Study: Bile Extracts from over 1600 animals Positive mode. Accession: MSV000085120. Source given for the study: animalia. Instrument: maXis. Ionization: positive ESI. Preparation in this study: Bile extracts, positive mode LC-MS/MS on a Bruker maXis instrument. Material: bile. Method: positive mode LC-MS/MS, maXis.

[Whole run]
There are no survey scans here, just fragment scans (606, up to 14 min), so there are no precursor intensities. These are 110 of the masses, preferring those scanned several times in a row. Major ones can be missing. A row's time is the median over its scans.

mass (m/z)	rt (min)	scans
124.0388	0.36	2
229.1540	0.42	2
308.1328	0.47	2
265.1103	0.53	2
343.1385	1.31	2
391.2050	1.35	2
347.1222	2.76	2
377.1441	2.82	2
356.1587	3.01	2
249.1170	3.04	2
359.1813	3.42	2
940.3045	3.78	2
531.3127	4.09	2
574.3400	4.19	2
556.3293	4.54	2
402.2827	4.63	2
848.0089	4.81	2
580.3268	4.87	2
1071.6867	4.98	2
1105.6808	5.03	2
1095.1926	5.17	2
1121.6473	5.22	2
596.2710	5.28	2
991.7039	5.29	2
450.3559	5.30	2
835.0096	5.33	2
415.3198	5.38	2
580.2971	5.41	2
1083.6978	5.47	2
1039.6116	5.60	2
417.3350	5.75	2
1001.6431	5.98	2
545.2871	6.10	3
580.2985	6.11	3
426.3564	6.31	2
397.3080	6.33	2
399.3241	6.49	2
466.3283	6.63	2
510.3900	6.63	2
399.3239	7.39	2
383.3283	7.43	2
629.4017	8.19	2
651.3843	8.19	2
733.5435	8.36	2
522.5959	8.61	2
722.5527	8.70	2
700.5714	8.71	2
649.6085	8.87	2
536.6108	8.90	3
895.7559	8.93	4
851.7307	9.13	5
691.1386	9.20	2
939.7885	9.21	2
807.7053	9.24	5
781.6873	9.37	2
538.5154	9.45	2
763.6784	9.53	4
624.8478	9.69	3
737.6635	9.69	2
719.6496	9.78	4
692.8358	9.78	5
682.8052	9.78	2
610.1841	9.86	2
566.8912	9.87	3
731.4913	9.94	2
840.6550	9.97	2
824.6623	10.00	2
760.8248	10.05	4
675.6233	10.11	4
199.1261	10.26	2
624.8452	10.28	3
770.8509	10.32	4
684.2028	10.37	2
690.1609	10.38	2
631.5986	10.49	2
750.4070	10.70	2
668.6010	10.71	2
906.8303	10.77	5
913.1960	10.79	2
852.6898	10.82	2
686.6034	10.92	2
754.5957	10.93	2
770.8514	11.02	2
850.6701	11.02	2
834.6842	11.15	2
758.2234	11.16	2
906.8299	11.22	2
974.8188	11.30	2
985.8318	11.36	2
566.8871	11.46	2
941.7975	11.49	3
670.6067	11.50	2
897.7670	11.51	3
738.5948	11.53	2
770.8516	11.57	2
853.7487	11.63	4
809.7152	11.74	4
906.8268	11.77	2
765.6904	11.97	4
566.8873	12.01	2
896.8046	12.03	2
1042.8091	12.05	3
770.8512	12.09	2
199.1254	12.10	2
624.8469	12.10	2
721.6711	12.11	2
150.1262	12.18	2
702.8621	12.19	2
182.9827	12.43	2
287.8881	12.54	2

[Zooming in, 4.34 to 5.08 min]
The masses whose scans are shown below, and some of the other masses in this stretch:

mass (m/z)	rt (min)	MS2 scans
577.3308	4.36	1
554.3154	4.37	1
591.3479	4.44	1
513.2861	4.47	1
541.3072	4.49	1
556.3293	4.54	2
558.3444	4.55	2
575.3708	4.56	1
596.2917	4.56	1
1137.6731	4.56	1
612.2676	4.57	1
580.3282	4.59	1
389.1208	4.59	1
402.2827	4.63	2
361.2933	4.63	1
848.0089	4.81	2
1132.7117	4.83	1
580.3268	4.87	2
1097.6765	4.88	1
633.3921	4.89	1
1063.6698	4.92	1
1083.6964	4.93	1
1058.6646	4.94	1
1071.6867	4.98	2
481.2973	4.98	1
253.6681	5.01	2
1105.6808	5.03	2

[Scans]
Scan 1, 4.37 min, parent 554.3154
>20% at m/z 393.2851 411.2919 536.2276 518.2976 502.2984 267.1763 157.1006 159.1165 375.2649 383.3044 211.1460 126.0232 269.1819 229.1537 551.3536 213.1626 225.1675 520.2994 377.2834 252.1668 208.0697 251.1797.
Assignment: Precursor loses 2 H2O to 518.2976. The ion is C29H48NO7S+. A better scan would help confirm this.

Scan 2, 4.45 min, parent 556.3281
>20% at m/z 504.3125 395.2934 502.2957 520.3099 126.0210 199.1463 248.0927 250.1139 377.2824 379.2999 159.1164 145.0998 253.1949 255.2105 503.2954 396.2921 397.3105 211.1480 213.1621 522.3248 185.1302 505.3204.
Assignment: Precursor loses 2 H2O to 520.3099, 3 H2O to 502.2957. Fragment formulas: 520.3099 C29H46NO5S+, 502.2957 C29H44NO4S+. The ion is C29H50NO7S+.

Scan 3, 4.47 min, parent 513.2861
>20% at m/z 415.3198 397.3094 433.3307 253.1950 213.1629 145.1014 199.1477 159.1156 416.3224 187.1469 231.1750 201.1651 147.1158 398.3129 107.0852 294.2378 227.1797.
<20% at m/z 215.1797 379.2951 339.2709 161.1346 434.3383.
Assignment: Precursor loses SO3 to 433.3307. Peaks explained: 433.3307 C27H45O4+, 415.3198 C27H43O3+, 397.3094 C24H45O2S+. Tentatively 5beta-scymnol sulfate, CC(CCC(O)C(CO)COS(=O)(=O)O)C1CCC2C3C(O)CC4CC(O)CCC4(C)C3CC(O)C12C or a related isomer (C27H48O9S, [M+H-2H2O]+). Likely class: Steroids and steroid derivatives.
Candidates for C27H48O9S [M+H-2H2O]+, with the chance of each: 5beta-scymnol sulfate, CC(CCC(O)C(CO)COS(=O)(=O)O)C1CCC2C3C(O)CC4CC(O)CCC4(C)C3CC(O)C12C: 0.39; something else: 0.61

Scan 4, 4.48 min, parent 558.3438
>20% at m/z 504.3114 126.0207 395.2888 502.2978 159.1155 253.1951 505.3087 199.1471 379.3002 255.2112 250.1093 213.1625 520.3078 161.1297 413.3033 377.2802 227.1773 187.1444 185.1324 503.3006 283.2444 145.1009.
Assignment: Precursor loses 3 H2O to 504.3114. Fragments: 504.3114 C29H46NO4S+, 253.1951 C19H25+, 213.1625 C16H21+, 199.1471 C15H19+, 159.1155 C12H15+, 126.0207 C2H8NO3S+. Tentatively CC(CCCC(C)C1CCC2C3C(O)CC4CC(O)CCC4(C)C3CC(O)C12C)C(=O)NCCS(=O)(=O)O or a related isomer (C29H51NO7S, [M+H]+). Likely class: Steroids and steroid derivatives.
Candidates for C29H51NO7S [M+H]+, with the chance of each: CC(CCCC(C)C1CCC2C3C(O)CC4CC(O)CCC4(C)C3CC(O)C12C)C(=O)NCCS(=O)(=O)O: 0.44; something else: 0.56

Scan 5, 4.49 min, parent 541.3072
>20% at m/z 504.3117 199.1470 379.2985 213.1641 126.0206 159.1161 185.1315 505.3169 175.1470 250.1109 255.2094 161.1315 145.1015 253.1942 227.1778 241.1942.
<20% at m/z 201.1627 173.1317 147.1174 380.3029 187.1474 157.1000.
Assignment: Fragments with one fitting formula: 147.1174 C11H15+, 145.1015 C11H13+. Formula: undetermined. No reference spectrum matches.

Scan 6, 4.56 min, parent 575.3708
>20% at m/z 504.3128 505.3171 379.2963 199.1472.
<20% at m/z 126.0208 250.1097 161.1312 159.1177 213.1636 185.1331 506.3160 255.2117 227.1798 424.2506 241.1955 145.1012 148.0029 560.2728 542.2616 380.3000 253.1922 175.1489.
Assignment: Appears at about the same time as scan 4, and together they fit one molecule, C29H51NO7S, as [M+H]+ there and [M+NH4]+ here. So this ion is probably C29H55N2O7S+.
Candidates for C29H51NO7S [M+NH4]+, with the chance of each: CC(CCCC(C)C1CCC2C3C(O)CC4CC(O)CCC4(C)C3CC(O)C12C)C(=O)NCCS(=O)(=O)O: 0.47; something else: 0.53

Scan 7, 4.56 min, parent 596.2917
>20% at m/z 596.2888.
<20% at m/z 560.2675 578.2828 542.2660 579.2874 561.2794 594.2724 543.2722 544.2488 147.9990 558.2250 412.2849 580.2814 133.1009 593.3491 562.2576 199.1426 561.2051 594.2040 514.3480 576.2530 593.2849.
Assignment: Precursor loses H2O to 578.2828, 2 H2O to 560.2675. Candidate ion formulas, none certain: C30H43N3NaO8+, score 0.12. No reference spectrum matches.

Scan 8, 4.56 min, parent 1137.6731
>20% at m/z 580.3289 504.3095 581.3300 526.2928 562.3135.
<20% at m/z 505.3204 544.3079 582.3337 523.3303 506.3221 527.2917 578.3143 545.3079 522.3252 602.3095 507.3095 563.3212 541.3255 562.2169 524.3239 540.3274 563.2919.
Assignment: Tentative composition C58H102N2NaO14S2+. Much of the strong signal is not assigned to this ion.

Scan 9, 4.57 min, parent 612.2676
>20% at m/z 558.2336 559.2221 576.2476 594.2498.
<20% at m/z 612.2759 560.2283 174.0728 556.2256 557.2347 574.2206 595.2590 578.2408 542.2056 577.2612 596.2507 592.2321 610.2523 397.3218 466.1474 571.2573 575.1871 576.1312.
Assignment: Precursor loses 2 H2O to 576.2476, 3 H2O to 558.2336. Tentative composition C33H39N3NaO7+. This ion alone may not settle the call.

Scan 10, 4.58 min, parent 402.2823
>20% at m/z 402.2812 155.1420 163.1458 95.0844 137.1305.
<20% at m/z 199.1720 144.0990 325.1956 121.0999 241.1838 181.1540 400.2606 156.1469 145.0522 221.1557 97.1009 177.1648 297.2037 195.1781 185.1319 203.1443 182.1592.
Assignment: Fragments with one fitting formula: 97.1009 C7H13+. Formula: undetermined. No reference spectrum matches.

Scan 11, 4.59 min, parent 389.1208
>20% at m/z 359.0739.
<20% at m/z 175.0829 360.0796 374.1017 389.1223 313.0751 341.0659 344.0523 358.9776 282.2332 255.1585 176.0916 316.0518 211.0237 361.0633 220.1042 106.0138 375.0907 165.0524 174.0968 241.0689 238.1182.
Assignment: Ion C20H21O8+, likely [M+H]+ of C20H20O8; structure open.

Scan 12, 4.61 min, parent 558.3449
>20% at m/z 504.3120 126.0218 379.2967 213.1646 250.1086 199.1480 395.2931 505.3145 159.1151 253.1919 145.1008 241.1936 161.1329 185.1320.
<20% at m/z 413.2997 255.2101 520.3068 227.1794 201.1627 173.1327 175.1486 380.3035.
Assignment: Precursor loses 3 H2O to 504.3120. Tentatively CC(CCCC(C)C1CCC2C3C(O)CC4CC(O)CCC4(C)C3CC(O)C12C)C(=O)NCCS(=O)(=O)O or a related isomer (C29H51NO7S, [M+H]+).
Candidates for C29H51NO7S [M+H]+, with the chance of each: CC(CCCC(C)C1CCC2C3C(O)CC4CC(O)CCC4(C)C3CC(O)C12C)C(=O)NCCS(=O)(=O)O: 0.40; CC(CCCC(C)C1CCC2C3C(O)CC4CC(O)CC(O)C4(C)C3CCC12C)C(=O)NCCS(=O)(=O)O: 0.06; something else: 0.54

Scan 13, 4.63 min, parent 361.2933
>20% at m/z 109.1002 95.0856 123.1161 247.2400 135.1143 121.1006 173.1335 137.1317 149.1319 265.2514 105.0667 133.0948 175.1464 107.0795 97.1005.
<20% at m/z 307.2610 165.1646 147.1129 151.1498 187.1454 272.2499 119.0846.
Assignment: Tentative composition C23H38NO2+. The selected precursor is its M+1 isotope peak.

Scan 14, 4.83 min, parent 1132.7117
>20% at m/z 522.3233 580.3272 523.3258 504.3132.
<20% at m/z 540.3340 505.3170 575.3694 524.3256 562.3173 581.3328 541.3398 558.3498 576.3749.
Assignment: The ion is C58H106N3O14S2+. This ion alone may not settle the call. Much of the strong signal is not assigned to this ion.

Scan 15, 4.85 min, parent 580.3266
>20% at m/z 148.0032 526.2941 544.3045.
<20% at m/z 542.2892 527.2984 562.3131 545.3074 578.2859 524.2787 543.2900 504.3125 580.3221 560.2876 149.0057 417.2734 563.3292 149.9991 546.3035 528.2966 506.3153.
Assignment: The ion is C29H51NNaO7S+.

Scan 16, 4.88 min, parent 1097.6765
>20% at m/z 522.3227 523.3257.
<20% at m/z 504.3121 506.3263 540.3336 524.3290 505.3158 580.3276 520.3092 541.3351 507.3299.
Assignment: Tentative composition C58H101N2O13S2+. This ion alone may not settle the call. Much of the strong signal is not assigned to this ion.

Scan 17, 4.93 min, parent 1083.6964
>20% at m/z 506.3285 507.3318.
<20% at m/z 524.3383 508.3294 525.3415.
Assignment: The ion is C58H103N2O12S2+.

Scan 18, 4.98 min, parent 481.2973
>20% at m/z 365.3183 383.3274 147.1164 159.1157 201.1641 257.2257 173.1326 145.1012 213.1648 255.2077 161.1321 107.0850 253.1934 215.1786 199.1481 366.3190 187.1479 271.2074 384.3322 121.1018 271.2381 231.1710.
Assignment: Fragment formulas: 383.3274 C27H43O+, 201.1641 C15H21+, 159.1157 C12H15+, 147.1164 C11H15+. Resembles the [M+H-H2O]+ spectrum of CARP toxin (CC(CCCC(CO)COS(=O)(=O)O)C1CCC2C3C(O)CC4CC(O)CCC4(C)C3CC(O)C12C, m/z 515.3037); the precursor differs by -H2O2. That gives C27H45O5S+. The scaffold is a hypothesis.

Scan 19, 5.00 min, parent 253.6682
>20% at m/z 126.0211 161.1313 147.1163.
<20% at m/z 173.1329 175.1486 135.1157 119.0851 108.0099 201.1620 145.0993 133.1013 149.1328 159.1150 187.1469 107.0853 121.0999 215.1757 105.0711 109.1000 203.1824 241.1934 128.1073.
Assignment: Formula: undetermined. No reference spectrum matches.

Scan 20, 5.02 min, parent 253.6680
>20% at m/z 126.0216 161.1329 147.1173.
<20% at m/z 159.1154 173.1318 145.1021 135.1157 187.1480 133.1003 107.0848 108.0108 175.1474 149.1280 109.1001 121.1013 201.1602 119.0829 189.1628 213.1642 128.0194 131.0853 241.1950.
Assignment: Formula: undetermined. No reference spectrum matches.

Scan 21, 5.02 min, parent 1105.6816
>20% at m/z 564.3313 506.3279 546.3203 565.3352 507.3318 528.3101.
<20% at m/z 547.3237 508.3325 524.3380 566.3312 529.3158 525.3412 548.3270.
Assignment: Tentative composition C58H102N2NaO12S2+. Much of the strong signal is not assigned to this ion.

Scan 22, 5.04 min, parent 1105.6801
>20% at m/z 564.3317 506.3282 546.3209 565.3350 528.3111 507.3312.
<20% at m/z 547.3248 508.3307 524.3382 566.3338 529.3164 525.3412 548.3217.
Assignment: Tentative composition C58H102N2NaO12S2+. Much of the strong signal is not assigned to this ion.

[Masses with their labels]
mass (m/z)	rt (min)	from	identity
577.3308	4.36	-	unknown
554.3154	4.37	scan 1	probably C29H48NO7S+
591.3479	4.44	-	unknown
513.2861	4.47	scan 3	tentatively 5beta-scymnol sulfate or an isomer, C27H48O9S [M+H-2H2O]+
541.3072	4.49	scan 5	unknown
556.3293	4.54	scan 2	C29H50NO7S+
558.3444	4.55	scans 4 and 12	tentatively CC(CCCC(C)C1CCC2C3C(O)CC4CC(O)CCC4(C)C3CC(O)C12C)C(=O)NCCS(=O)(=O)O or an isomer, C29H51NO7S [M+H]+
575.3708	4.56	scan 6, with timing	probably [M+NH4]+ of the molecule that gives 558.3444 (C29H51NO7S)
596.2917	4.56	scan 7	unknown
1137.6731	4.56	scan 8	tentatively C58H102N2NaO14S2+ (the spectrum may be mixed)
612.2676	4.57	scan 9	tentatively C33H39N3NaO7+
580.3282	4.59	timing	probably [M+Na]+ of the molecule that gives 558.3444 (C29H51NO7S)
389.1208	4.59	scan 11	probably C20H20O8 [M+H]+
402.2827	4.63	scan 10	unknown
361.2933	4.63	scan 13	perhaps an isotope peak of C23H38NO2+
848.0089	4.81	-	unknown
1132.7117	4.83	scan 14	probably C58H106N3O14S2+ (the spectrum may be mixed)
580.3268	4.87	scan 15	C29H51NNaO7S+
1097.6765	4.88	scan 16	tentatively C58H101N2O13S2+ (the spectrum may be mixed)
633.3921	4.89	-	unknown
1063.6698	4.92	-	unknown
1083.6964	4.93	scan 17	C58H103N2O12S2+
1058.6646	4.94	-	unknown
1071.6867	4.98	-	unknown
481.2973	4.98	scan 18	C27H45O5S+
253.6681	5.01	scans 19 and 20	unknown
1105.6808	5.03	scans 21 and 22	tentatively C58H102N2NaO12S2+ (the spectrum may be mixed)

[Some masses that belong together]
- At 4.55 min, 3 masses probably come from one molecule, tentatively CC(CCCC(C)C1CCC2C3C(O)CC4CC(O)CCC4(C)C3CC(O)C12C)C(=O)NCCS(=O)(=O)O or an isomer (C29H51NO7S): 558.3444 [M+H]+, 580.3282 [M+Na]+ and 575.3708 [M+NH4]+.